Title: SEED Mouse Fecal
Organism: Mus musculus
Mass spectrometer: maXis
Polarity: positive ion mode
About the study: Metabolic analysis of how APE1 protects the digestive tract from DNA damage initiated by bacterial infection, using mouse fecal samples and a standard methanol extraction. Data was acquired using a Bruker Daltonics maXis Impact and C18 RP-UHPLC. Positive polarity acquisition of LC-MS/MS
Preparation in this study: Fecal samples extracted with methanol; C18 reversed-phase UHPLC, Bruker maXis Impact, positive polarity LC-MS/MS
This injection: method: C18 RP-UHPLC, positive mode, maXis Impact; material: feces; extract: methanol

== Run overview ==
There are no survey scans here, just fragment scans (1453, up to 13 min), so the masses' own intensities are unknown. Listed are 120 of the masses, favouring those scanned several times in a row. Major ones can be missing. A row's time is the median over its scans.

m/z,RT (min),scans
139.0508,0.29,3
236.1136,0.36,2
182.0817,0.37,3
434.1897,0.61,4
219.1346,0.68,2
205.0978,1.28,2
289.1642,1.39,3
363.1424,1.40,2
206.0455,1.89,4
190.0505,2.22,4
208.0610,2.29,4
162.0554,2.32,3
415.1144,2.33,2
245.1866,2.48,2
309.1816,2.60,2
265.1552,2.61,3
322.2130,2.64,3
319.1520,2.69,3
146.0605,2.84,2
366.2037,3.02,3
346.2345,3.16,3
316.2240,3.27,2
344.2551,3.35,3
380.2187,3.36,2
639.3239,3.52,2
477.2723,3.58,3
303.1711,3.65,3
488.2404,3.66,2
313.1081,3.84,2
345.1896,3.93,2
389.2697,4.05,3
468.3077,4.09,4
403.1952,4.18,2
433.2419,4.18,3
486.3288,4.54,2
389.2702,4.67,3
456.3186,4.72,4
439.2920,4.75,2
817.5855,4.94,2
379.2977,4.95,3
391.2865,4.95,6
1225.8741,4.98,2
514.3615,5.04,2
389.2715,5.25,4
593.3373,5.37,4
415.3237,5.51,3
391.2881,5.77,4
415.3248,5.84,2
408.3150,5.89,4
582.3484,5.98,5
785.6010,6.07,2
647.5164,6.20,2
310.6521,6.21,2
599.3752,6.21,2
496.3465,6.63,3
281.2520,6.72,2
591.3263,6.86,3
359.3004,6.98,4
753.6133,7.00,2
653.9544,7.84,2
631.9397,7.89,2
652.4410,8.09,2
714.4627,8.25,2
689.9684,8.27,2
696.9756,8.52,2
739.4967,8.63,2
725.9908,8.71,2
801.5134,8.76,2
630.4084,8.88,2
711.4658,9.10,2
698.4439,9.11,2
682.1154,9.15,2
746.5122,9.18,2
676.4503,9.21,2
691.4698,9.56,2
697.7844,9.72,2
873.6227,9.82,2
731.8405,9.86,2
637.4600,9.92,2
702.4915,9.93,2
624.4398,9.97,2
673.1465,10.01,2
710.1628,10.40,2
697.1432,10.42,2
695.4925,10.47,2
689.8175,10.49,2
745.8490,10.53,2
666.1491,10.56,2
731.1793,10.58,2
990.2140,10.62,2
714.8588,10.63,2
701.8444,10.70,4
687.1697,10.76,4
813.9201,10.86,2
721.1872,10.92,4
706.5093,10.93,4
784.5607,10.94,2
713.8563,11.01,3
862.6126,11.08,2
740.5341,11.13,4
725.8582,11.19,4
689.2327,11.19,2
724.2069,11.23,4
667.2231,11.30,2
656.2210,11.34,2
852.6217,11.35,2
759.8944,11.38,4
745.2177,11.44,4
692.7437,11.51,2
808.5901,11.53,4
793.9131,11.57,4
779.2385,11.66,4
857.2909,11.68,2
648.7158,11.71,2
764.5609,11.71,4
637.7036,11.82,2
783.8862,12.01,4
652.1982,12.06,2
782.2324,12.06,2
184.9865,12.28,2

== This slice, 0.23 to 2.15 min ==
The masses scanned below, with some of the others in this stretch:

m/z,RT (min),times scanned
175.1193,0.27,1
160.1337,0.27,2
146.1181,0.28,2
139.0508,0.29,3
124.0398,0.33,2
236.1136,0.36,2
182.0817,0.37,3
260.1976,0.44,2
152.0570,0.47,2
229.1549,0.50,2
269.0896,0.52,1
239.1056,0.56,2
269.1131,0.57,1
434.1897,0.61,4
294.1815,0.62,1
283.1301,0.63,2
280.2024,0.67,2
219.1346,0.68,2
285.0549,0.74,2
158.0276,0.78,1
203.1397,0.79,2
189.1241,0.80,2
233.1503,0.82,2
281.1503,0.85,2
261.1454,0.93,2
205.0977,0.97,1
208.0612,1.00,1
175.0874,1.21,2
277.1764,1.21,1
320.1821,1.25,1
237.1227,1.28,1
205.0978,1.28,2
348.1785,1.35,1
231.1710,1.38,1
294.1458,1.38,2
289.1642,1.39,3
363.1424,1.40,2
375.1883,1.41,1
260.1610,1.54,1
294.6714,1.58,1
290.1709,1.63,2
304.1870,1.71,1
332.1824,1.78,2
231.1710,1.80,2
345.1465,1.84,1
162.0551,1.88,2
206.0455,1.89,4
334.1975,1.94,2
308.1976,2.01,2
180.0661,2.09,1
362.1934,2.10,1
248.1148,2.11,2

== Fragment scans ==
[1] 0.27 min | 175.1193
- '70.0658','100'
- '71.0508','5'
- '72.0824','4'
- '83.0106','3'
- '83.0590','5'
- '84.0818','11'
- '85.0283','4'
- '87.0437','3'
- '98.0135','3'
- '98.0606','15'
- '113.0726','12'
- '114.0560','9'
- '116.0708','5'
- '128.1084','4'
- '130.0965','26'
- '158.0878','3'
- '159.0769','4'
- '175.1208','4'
Likely Arginine, NC(N)=NCCCC(N)C(=O)O (C6H14N4O2, [M+H]+). Confidence 0.81. Likely class: Carboxylic acids and derivatives.
Annotated peaks: 70.0658 C4H8N+; 84.0818 C5H10N+ loss of CH5N3O2; 85.0283 C4H5O2+ loss of C2H10N4; 98.0606 C5H8NO+ loss of CH7N3O; 113.0726 C5H9N2O+ loss of CH6N2O; 114.0560 C5H8NO2+ loss of CH7N3; 116.0708 C5H10NO2+ (piece *CCCC(N)C(=O)O); 175.1208 precursor
Structure candidates for C6H14N4O2 [M+H]+, most likely first: Arginine, NC(N)=NCCCC(N)C(=O)O, p=81%; something else, p=19%

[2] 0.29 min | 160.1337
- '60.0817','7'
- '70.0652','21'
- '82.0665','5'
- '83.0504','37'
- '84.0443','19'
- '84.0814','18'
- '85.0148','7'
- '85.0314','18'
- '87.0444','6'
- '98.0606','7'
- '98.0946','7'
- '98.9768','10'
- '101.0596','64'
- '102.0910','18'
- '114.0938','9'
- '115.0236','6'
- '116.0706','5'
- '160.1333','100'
Likely (2-hydroxy-4-oxopentyl)-trimethylazanium, CC(=O)CC(O)C[N+](C)(C)C (C8H18NO2, [M]+). Confidence 0.79.
Annotated peaks: 60.0817 C3H10N+ protonated trimethylamine; 70.0652 C4H8N+ loss of C4H10O2; 82.0665 C5H8N+; 83.0504 C5H7O+; 84.0443 C4H6NO+; 84.0814 C5H10N+ loss of C3H8O2; 87.0444 C4H7O2+ (piece *C(O)CC(C)=O); 98.0606 C5H8NO+; 101.0596 C5H9O2+ (piece *CC(O)CC(C)=O); 102.0910 C5H12NO+ loss of C3H6O; 116.0706 C5H10NO2+ loss of C3H8; 160.1333 precursor
Structure candidates for C8H18NO2 [M]+, most likely first: (2-hydroxy-4-oxopentyl)-trimethylazanium, CC(=O)CC(O)C[N+](C)(C)C, p=79%; something else, p=21%

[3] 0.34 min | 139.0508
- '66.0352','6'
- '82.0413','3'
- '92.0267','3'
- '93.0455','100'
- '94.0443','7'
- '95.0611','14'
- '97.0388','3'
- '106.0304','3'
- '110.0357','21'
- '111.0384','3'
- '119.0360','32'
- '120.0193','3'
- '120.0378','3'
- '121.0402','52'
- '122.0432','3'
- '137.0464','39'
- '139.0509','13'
Likely Urocanic acid, O=C(O)C=Cc1cnc[nH]1 (C6H6N2O2, [M+H]+). Confidence 0.83.
Annotated peaks: 66.0352 C4H4N+ loss of C2H3NO2; 93.0455 C5H5N2+ loss of CH2O2; 95.0611 C5H7N2+ loss of CO2; 121.0402 C6H5N2O+ loss of H2O
Structure candidates for C6H6N2O2 [M+H]+, most likely first: Urocanic acid, O=C(O)C=Cc1cnc[nH]1, p=83%; 2-(1H-pyrimidin-6-ylidene)acetic acid, O=C(O)C=C1C=CN=CN1, p=6%; something else, p=11%

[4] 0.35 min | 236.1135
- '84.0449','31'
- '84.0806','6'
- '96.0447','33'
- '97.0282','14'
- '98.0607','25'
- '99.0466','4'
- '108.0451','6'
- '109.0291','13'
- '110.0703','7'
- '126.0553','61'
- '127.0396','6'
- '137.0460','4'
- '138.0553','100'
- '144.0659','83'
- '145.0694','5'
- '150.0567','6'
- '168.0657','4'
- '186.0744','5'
[M+H]+ of C9H17NO6; best candidate, uncertain: Methyl 2-acetamido-2-deoxy-glucopyranoside, COC1OC(CO)C(O)C(O)C1NC(C)=O. Confidence 0.53. Likely class: Organooxygen compounds.
Annotated peaks: 84.0449 C4H6NO+; 84.0806 C5H10N+; 96.0447 C5H6NO+; 97.0282 C5H5O2+; 98.0607 C5H8NO+; 108.0451 C6H6NO+; 109.0291 C6H5O2+; 126.0553 C6H8NO2+; 127.0396 C6H7O3+; 137.0460 C4H9O5+ loss of C5H9NO; 138.0553 C7H8NO2+; 144.0659 C6H10NO3+ loss of C3H8O3; 150.0567 C8H8NO2+; 168.0657 C8H10NO3+
Structure candidates for C9H17NO6 [M+H]+, most likely first: Methyl 2-acetamido-2-deoxy-glucopyranoside, COC1OC(CO)C(O)C(O)C1NC(C)=O, p=53%; COC1C(O)C(CO)OC(O)C1NC(C)=O, p=12%; something else, p=35%

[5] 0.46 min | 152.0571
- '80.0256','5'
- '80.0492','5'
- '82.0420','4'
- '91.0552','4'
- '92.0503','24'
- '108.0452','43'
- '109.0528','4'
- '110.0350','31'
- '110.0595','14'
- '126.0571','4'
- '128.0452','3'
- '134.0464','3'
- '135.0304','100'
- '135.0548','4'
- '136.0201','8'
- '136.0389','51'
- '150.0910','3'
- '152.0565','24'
Ion formula C5H6N5O+; adduct and structure open. A better scan would help confirm this. Confidence 0.98.
Annotated peaks: 80.0256 C3H2N3+ loss of C2H4N2O; 110.0350 C4H4N3O+ loss of CH2N2; 110.0595 C4H6N4+•; 135.0304 C5H3N4O+ loss of NH3; 136.0389 C5H4N4O+•; 152.0565 precursor

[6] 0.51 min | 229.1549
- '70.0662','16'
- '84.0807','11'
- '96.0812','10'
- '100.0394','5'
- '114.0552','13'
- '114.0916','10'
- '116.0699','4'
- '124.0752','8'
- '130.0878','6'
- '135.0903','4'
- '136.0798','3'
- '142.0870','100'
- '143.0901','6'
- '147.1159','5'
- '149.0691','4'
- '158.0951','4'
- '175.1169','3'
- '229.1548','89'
[M]+ of C11H21N2O3; best candidate, uncertain: Tmap, CC(C(=O)N1CCCC1C(=O)[O-])[N+](C)(C)C. Confidence 0.64.
Annotated peaks: 70.0662 C4H8N+; 84.0807 C5H10N+; 96.0812 C6H10N+; 100.0394 C4H6NO2+; 114.0552 C5H8NO2+; 114.0916 C6H12NO+; 124.0752 C7H10NO+; 130.0878 C6H12NO2+ loss of C5H9NO; 142.0870 C7H12NO2+ loss of C4H9NO; 229.1548 precursor
Structure candidates, most likely first: Tmap, CC(C(=O)N1CCCC1C(=O)[O-])[N+](C)(C)C as [M]+, p=64%; C[N+](C)(C)CCC(=O)N1CCCC1C(=O)O as [M]+ (in silico), p=3%; something else, p=33%

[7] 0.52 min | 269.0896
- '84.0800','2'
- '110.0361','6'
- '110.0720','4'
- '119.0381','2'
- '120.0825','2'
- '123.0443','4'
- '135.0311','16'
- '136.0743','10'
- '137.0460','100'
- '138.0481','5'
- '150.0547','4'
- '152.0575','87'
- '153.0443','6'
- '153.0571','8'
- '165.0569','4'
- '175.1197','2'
Likely Inosine, O=c1nc[nH]c2c1ncn2C1OC(CO)C(O)C1O (C10H12N4O5, [M+H]+). Confidence 0.79. Likely class: Purine nucleosides.
Annotated peaks: 110.0361 C4H4N3O+; 135.0311 C5H3N4O+ (piece *n1cnc2c(=O)nc[nH]c21); 137.0460 C5H5N4O+ (piece *n1cnc2c(=O)nc[nH]c21)
Structure candidates for C10H12N4O5 [M+H]+, most likely first: Inosine, O=c1nc[nH]c2c1ncn2C1OC(CO)C(O)C1O, p=79%; Allopurinol riboside, OCC1OC(n2ncc3c(O)ncnc32)C(O)C1O, p=4%; something else, p=17%

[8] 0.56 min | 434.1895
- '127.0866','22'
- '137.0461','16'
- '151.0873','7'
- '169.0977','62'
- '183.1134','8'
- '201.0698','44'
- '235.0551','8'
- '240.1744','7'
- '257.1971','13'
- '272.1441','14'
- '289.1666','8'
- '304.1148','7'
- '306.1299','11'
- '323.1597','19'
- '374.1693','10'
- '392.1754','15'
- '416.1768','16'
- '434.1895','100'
C17H32N5O4S2+; most likely C17H31N5O4S2 as [M+H]+. No structure assigned. Confidence 0.84.
Annotated peaks: 127.0866 C6H11N2O+; 151.0873 C8H11N2O+; 169.0977 C8H13N2O2+; 183.1134 C9H15N2O2+; 235.0551 C11H11N2O2S+; 257.1971 C12H25N4O2+; 272.1441 C12H22N3O2S+; 323.1597 C12H27N4O2S2+; 374.1693 C15H28N5O2S2+ loss of C2H4O2; 434.1895 precursor

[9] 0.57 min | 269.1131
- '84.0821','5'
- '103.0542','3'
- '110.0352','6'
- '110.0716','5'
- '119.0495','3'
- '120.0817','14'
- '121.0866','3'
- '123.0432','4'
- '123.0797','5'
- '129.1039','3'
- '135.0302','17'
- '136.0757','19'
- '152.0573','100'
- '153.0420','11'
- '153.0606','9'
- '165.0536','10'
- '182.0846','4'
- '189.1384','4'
Best ion formula, uncertain: C12H17N2O5+. A better scan would help confirm this.

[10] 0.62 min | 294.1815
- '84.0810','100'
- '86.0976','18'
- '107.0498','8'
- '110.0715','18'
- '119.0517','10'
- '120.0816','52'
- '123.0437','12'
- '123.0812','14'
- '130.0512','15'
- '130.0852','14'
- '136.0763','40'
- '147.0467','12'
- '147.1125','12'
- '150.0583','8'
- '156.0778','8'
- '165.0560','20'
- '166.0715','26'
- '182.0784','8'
C15H24N3O3+; most likely C15H23N3O3 as [M+H]+. No structure assigned. Confidence 0.87.
Annotated peaks: 84.0810 C5H10N+; 86.0976 C5H12N+; 107.0498 C7H7O+; 110.0715 C5H8N3+; 120.0816 C8H10N+; 123.0437 C7H7O2+; 123.0812 C8H11O+; 130.0512 C5H8NO3+; 136.0763 C8H10NO+; 147.1125 C6H15N2O2+; 156.0778 C6H10N3O2+; 165.0560 C9H9O3+
Structure candidates for C15H23N3O3 [M+H]+, most likely first: Lysylphenylalanine, NCCCCC(N)C(=O)NC(Cc1ccccc1)C(=O)O, p=24%; phenylalanyllysine, NCCCCC(NC(=O)C(N)Cc1ccccc1)C(=O)O, p=19%; something else, p=57%

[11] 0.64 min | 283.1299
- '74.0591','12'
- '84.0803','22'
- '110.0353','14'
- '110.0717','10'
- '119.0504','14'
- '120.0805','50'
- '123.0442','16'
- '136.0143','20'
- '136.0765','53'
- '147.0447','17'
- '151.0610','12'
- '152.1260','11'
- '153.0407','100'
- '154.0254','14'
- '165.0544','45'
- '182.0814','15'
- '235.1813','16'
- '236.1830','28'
Best ion formula, uncertain: C13H19N2O5+. Confidence 0.80. Likely class: Carboxylic acids and derivatives.
Annotated peaks: 84.0803 C5H10N+; 119.0504 C8H7O+; 120.0805 C8H10N+; 123.0442 C7H7O2+; 136.0765 C8H10NO+; 147.0447 C9H7O2+; 151.0610 C5H11O5+; 165.0544 C9H9O3+; 182.0814 C9H12NO3+

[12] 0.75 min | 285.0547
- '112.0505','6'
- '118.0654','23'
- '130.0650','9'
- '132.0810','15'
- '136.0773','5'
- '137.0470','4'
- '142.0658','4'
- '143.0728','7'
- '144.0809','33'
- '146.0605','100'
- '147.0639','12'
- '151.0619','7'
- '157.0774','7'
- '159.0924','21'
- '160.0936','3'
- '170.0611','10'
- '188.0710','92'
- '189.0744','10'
Likely 3-(1H-indol-3-yl)-2-(sulfoamino)propanoic acid, O=C(O)C(Cc1c[nH]c2ccccc12)NS(=O)(=O)O (C11H12N2O5S, [M+H]+). Confidence 0.73.
Annotated peaks: 118.0654 C8H8N+ (piece *c1c[nH]c2ccccc12); 130.0650 C9H8N+ indolylmethyl (quinolinium); 132.0810 C9H10N+ (piece *Cc1c[nH]c2ccccc12); 136.0773 C8H10NO+; 142.0658 C10H8N+; 144.0809 C10H10N+; 146.0605 C9H8NO+; 157.0774 C10H9N2+; 159.0924 C10H11N2+ tryptophan immonium; 188.0710 C11H10NO2+ (piece *C(Cc1c[nH]c2ccccc12)C(=O)O)
Structure candidates for C11H12N2O5S [M+H]+, most likely first: 3-(1H-indol-3-yl)-2-(sulfoamino)propanoic acid, O=C(O)C(Cc1c[nH]c2ccccc12)NS(=O)(=O)O, p=73%; something else, p=27%

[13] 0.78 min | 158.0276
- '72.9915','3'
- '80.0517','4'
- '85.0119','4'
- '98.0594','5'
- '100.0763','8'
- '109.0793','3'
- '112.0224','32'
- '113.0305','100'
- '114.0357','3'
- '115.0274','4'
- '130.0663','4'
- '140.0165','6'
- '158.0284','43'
Likely Cc1ncsc1CC(=O)O (C6H7NO2S, [M+H]+). Confidence 0.74.
Annotated peaks: 98.0594 C5H8NO+ loss of COS; 112.0224 C5H6NS+ loss of CH2O2; 140.0165 C6H6NOS+ loss of H2O; 158.0284 precursor
Structure candidates for C6H7NO2S [M+H]+, most likely first: Cc1ncsc1CC(=O)O, p=74%; something else, p=26%

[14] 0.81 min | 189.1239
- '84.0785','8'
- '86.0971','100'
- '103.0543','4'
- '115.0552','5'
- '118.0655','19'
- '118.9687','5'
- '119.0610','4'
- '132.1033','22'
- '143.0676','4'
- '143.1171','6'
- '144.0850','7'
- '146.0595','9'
Tentatively Gly-Leu, CC(C)CC(NC(=O)CN)C(=O)O or a related isomer (C8H16N2O3, [M+H]+). Confidence 0.52. Likely class: Carboxylic acids and derivatives.
Annotated peaks: 86.0971 C5H12N+; 118.0655 C8H8N+; 119.0610 C7H7N2+; 132.1033 C6H14NO2+ loss of C2H3NO
Structure candidates for C8H16N2O3 [M+H]+, most likely first: Gly-Leu, CC(C)CC(NC(=O)CN)C(=O)O, p=37%; something else, p=63%

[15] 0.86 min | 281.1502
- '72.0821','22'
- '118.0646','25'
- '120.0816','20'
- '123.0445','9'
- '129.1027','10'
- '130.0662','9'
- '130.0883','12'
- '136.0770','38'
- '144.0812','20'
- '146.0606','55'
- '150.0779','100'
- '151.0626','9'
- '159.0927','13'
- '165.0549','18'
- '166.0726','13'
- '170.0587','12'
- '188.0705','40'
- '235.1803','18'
C14H21N2O4+; most likely C14H20N2O4 as [M+H]+. No structure assigned. A better scan would help confirm this. Confidence 0.71.
Annotated peaks: 72.0821 C4H10N+; 118.0646 C8H8N+; 120.0816 C8H10N+; 123.0445 C7H7O2+; 129.1027 C6H13N2O+; 130.0662 C9H8N+; 136.0770 C8H10NO+; 144.0812 C10H10N+; 146.0606 C9H8NO+; 150.0779 C5H12NO4+; 159.0927 C10H11N2+; 165.0549 C9H9O3+; 170.0587 C8H10O4+•; 188.0705 C11H10NO2+

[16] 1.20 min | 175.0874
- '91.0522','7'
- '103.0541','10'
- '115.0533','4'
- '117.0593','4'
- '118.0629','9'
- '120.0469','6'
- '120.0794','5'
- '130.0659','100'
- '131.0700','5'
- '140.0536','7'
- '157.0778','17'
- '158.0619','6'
Best ion formula, uncertain: C10H11N2O+. Confidence 0.79.
Annotated peaks: 103.0541 C8H7+ loss of C2H4N2O; 130.0659 C9H8N+ loss of CH3NO; 157.0778 C10H9N2+ loss of H2O; 158.0619 C10H8NO+ loss of NH3
Structure candidates for C10H10N2O [M+H]+, most likely first: 2-amino-1-(1H-indol-3-yl)ethanone, NCC(=O)c1c[nH]c2ccccc12, p=17%; something else, p=83%

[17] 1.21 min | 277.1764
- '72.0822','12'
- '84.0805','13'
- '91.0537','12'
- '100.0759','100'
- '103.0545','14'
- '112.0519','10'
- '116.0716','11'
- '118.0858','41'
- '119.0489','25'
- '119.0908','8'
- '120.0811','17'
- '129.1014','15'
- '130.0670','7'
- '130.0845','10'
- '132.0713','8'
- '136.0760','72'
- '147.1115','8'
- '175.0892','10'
C12H25N2O5+; most likely C12H24N2O5 as [M+H]+. No structure assigned. Confidence 0.91. Likely class: Carboxylic acids and derivatives. A better scan would help confirm this.
Annotated peaks: 72.0822 C4H10N+; 84.0805 C5H10N+; 91.0537 C7H7+; 100.0759 C5H10NO+; 103.0545 C8H7+; 116.0716 C5H10NO2+; 118.0858 C5H12NO2+; 119.0489 C8H7O+; 120.0811 C8H10N+; 136.0760 C8H10NO+

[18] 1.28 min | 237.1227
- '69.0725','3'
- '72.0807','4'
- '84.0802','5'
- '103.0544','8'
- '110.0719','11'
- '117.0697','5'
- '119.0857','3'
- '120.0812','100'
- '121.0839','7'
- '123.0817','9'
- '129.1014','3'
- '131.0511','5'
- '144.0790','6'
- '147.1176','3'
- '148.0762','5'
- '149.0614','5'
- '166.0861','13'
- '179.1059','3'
Best ion formula, uncertain: C12H17N2O3+. A better scan would help confirm this. Confidence 0.71.
Annotated peaks: 84.0802 C5H10N+; 103.0544 C8H7+; 117.0697 C9H9+; 120.0812 C8H10N+; 123.0817 C8H11O+; 148.0762 C9H10NO+ loss of C3H7NO2; 149.0614 C9H9O2+ loss of C3H8N2O; 166.0861 C9H12NO2+ loss of C3H5NO
Structure candidates for C12H16N2O3 [M+H]+, most likely first: Ala-phe, CC(N)C(=O)NC(Cc1ccccc1)C(=O)O, p=11%; something else, p=89%

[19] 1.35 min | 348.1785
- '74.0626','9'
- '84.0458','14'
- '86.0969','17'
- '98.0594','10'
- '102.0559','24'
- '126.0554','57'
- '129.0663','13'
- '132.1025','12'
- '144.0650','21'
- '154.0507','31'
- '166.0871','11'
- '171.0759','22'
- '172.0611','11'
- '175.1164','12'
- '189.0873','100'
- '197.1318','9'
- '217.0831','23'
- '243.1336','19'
C14H26N3O7+; most likely C14H25N3O7 as [M+H]+. No structure assigned. Confidence 0.95.
Annotated peaks: 84.0458 C4H6NO+; 86.0969 C5H12N+; 98.0594 C5H8NO+; 102.0559 C4H8NO2+; 126.0554 C6H8NO2+; 129.0663 C5H9N2O2+; 132.1025 C6H14NO2+; 154.0507 C7H8NO3+; 166.0871 C9H12NO2+; 172.0611 C7H10NO4+; 189.0873 C7H13N2O4+; 217.0831 C8H13N2O5+; 243.1336 C11H19N2O4+
Structure candidates for C14H25N3O7 [M+H]+, most likely first: Ser-Glu-Leu, CC(C)CC(NC(=O)C(CCC(=O)O)NC(=O)C(N)CO)C(=O)O, p=12%; Ser-Glu-Ile, CCC(C)C(NC(=O)C(CCC(=O)O)NC(=O)C(N)CO)C(=O)O, p=10%; something else, p=78%

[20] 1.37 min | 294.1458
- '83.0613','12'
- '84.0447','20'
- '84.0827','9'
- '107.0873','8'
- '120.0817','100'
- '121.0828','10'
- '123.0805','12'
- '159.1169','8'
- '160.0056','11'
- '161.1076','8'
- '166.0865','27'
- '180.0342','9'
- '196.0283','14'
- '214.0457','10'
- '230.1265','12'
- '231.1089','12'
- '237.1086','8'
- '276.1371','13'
[M+H]+ of C14H19N3O4; probably Gln-Phe, NC(=O)CCC(N)C(=O)NC(Cc1ccccc1)C(=O)O or a near isomer. Confidence 0.71. Likely class: Carboxylic acids and derivatives.
Annotated peaks: 83.0613 C4H7N2+; 84.0447 C4H6NO+; 120.0817 C8H10N+; 123.0805 C8H11O+; 159.1169 C12H15+; 161.1076 C10H13N2+; 166.0865 C9H12NO2+; 276.1371 C14H18N3O3+ loss of H2O

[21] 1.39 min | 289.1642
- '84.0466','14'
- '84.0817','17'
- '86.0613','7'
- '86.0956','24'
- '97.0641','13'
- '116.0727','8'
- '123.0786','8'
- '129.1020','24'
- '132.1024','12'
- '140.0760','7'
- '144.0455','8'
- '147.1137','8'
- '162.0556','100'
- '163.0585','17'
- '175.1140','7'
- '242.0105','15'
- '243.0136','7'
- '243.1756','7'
Fragments with one fitting formula: 86.0613 C4H8NO+, 84.0817 C5H10N+. Often a marker: 84.0817 (lysine or pipecolate immonium); isomers are possible. Formula: undetermined. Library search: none.

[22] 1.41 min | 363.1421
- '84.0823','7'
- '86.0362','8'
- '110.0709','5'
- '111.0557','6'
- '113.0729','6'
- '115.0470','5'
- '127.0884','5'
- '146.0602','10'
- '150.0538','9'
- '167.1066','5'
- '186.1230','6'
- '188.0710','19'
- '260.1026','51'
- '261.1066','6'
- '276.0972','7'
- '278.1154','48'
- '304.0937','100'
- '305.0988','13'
Fragments with one fitting formula: 111.0557 C5H7N2O+, 84.0823 C5H10N+. Formula candidates: C15H19N6O5+, score 0.23. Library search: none.

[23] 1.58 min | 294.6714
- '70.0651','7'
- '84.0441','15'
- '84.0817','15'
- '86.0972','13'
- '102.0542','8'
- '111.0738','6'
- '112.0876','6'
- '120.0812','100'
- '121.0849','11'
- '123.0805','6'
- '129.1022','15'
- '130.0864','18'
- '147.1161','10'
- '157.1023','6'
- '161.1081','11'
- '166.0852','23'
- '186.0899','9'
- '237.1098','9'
Fragments with one fitting formula: 86.0972 C5H12N+, 84.0817 C5H10N+, 70.0651 C4H8N+. Formula: undetermined. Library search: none.

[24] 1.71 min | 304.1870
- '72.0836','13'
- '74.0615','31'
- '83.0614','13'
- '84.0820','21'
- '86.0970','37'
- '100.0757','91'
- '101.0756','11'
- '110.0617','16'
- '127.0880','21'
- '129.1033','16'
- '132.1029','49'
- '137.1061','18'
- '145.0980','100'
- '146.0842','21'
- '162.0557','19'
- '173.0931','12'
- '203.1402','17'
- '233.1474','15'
C13H26N3O5+; most likely C13H25N3O5 as [M+H]+. No structure assigned. A better scan would help confirm this. Confidence 0.75.
Annotated peaks: 74.0615 C3H8NO+; 83.0614 C4H7N2+; 84.0820 C5H10N+; 86.0970 C5H12N+; 100.0757 C5H10NO+; 110.0617 C6H8NO+; 127.0880 C6H11N2O+; 129.1033 C6H13N2O+; 132.1029 C6H14NO2+; 145.0980 C6H13N2O2+; 146.0842 C9H10N2+•; 162.0557 C9H8NO2+; 173.0931 C7H13N2O3+; 203.1402 C9H19N2O3+

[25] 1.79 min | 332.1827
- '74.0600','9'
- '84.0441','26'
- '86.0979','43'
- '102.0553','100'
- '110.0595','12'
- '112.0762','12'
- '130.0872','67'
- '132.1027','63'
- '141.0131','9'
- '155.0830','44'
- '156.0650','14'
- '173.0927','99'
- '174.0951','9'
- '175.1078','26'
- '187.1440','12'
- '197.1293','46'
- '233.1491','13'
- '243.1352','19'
C14H26N3O6+; most likely C14H25N3O6 as [M+H]+. No structure assigned. Confidence 0.83.
Annotated peaks: 74.0600 C3H8NO+; 84.0441 C4H6NO+; 86.0979 C5H12N+; 102.0553 C4H8NO2+; 110.0595 C6H8NO+; 112.0762 C6H10NO+; 130.0872 C6H12NO2+; 132.1027 C6H14NO2+; 155.0830 C7H11N2O2+; 173.0927 C7H13N2O3+; 175.1078 C7H15N2O3+; 187.1440 C9H19N2O2+; 197.1293 C10H17N2O2+; 233.1491 C10H21N2O4+ loss of C4H5NO2; 243.1352 C11H19N2O4+ loss of C3H7NO2

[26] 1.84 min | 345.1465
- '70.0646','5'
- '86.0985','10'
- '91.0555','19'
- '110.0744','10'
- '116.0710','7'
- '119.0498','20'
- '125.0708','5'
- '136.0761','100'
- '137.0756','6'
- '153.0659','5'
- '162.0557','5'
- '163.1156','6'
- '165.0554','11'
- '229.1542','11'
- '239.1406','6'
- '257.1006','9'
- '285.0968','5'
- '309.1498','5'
Tentatively Tyr-Tyr, NC(Cc1ccc(O)cc1)C(=O)NC(Cc1ccc(O)cc1)C(=O)O or a related isomer (C18H20N2O5, [M+H]+). Confidence 0.65. Likely class: Carboxylic acids and derivatives.
Annotated peaks: 70.0646 C4H8N+; 91.0555 C7H7+; 116.0710 C5H10NO2+; 119.0498 C8H7O+; 125.0708 C6H9N2O+; 136.0761 C8H10NO+; 153.0659 C7H9N2O2+; 162.0557 C9H8NO2+; 165.0554 C9H9O3+

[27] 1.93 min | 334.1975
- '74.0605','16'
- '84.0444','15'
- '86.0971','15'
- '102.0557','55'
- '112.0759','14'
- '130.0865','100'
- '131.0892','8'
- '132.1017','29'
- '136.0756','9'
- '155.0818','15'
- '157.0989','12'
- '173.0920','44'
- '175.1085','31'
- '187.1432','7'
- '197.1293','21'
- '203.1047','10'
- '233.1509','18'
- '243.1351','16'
Precursor loses C3H9NO2 to 243.1351. Fragments with one fitting formula: 102.0557 C4H8NO2+, 86.0971 C5H12N+, 84.0444 C4H6NO+, 74.0605 C3H8NO+. Often a marker: 84.0444 (glutamate or glutamine fragment); isomers are possible. Formula candidates: C14H28N3O6+, score 0.21. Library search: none.

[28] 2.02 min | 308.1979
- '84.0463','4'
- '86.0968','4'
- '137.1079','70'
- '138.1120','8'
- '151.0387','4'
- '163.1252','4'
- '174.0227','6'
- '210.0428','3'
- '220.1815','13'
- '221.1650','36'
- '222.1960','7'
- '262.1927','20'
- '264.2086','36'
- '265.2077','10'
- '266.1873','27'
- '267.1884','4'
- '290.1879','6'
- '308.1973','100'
C16H26N3O3+; most likely C16H25N3O3 as [M+H]+. No structure assigned. A better scan would help confirm this. Confidence 0.75.
Annotated peaks: 86.0968 C5H12N+; 137.1079 C8H13N2+; 220.1815 C13H22N3+ loss of C3H4O3; 221.1650 C13H21N2O+ loss of C3H5NO2; 222.1960 C13H24N3+ loss of C3H2O3; 262.1927 C15H24N3O+ loss of CH2O2; 264.2086 C15H26N3O+ loss of CO2; 266.1873 C14H24N3O2+ loss of C2H2O; 290.1879 C16H24N3O2+ loss of H2O; 308.1973 precursor

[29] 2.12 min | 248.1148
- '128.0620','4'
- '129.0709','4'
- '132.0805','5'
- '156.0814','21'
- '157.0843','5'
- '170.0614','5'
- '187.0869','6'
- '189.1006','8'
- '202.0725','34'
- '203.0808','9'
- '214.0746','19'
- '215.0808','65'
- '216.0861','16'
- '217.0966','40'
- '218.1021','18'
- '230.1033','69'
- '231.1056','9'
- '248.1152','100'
C11H14N5O2+; most likely C11H13N5O2 as [M+H]+. No structure assigned. Confidence 0.83.
Annotated peaks: 132.0805 C9H10N+; 189.1006 C9H11N5+•; 202.0725 C9H8N5O+ loss of C2H6O; 203.0808 C9H9N5O+•; 214.0746 C10H8N5O+; 215.0808 C10H9N5O+•; 217.0966 C10H11N5O+•; 230.1033 C11H12N5O+ loss of H2O; 248.1152 precursor
Structure candidates for C11H13N5O2 [M+H]+, most likely first: CC(CO)c1cn2c3nc[nH]c3c(=O)n(C)c2n1 (in silico), p=14%; something else, p=86%

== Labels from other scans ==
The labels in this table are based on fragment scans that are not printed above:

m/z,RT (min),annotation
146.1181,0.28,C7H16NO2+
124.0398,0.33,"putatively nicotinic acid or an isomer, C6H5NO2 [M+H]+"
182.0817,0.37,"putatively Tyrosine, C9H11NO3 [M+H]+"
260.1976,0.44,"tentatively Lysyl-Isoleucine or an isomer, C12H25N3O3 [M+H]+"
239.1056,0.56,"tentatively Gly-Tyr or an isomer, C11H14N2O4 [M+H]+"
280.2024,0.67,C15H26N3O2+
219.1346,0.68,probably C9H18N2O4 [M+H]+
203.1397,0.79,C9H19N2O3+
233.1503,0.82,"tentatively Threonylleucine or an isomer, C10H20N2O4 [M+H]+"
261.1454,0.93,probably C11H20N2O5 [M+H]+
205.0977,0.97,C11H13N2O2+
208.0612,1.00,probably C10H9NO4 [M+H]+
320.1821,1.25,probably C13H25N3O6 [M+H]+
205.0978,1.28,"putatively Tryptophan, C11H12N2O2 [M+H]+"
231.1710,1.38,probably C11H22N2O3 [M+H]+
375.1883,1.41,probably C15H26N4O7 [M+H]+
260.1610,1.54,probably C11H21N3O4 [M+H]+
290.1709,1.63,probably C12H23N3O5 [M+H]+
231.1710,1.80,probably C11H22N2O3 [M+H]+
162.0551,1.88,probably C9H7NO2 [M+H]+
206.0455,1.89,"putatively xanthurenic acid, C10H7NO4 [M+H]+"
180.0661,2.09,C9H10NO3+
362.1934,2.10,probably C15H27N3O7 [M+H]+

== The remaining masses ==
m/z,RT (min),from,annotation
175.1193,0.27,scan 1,"likely Arginine, C6H14N4O2 [M+H]+"
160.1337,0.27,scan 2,"likely (2-hydroxy-4-oxopentyl)-trimethylazanium, C8H18NO2 [M]+"
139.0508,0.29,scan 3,"likely Urocanic acid, C6H6N2O2 [M+H]+"
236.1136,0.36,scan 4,"tentatively Methyl 2-acetamido-2-deoxy-glucopyranoside, C9H17NO6 [M+H]+"
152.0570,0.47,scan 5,probably C5H6N5O+
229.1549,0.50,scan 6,"tentatively Tmap, C11H21N2O3 [M]+"
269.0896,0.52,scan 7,"likely Inosine, C10H12N4O5 [M+H]+"
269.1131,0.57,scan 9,tentatively C12H17N2O5+
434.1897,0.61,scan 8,probably C17H31N5O4S2 [M+H]+
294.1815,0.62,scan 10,probably C15H23N3O3 [M+H]+
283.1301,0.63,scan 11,tentatively C13H19N2O5+
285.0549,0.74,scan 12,"likely 3-(1H-indol-3-yl)-2-(sulfoamino)propanoic acid, C11H12N2O5S [M+H]+"
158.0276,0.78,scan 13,"likely Cc1ncsc1CC(=O)O, C6H7NO2S [M+H]+"
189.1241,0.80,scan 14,"tentatively Gly-Leu or an isomer, C8H16N2O3 [M+H]+"
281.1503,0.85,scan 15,probably C14H20N2O4 [M+H]+
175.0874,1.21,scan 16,tentatively C10H11N2O+
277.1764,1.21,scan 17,probably C12H24N2O5 [M+H]+
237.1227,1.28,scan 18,tentatively C12H17N2O3+
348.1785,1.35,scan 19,probably C14H25N3O7 [M+H]+
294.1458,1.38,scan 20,"likely Gln-Phe or an isomer, C14H19N3O4 [M+H]+"
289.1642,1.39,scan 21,unknown
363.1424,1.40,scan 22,unknown
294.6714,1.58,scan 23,unknown
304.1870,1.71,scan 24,probably C13H25N3O5 [M+H]+
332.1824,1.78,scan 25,probably C14H25N3O6 [M+H]+
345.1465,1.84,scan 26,"tentatively Tyr-Tyr or an isomer, C18H20N2O5 [M+H]+"
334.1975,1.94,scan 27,unknown
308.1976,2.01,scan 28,probably C16H25N3O3 [M+H]+
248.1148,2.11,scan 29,probably C11H13N5O2 [M+H]+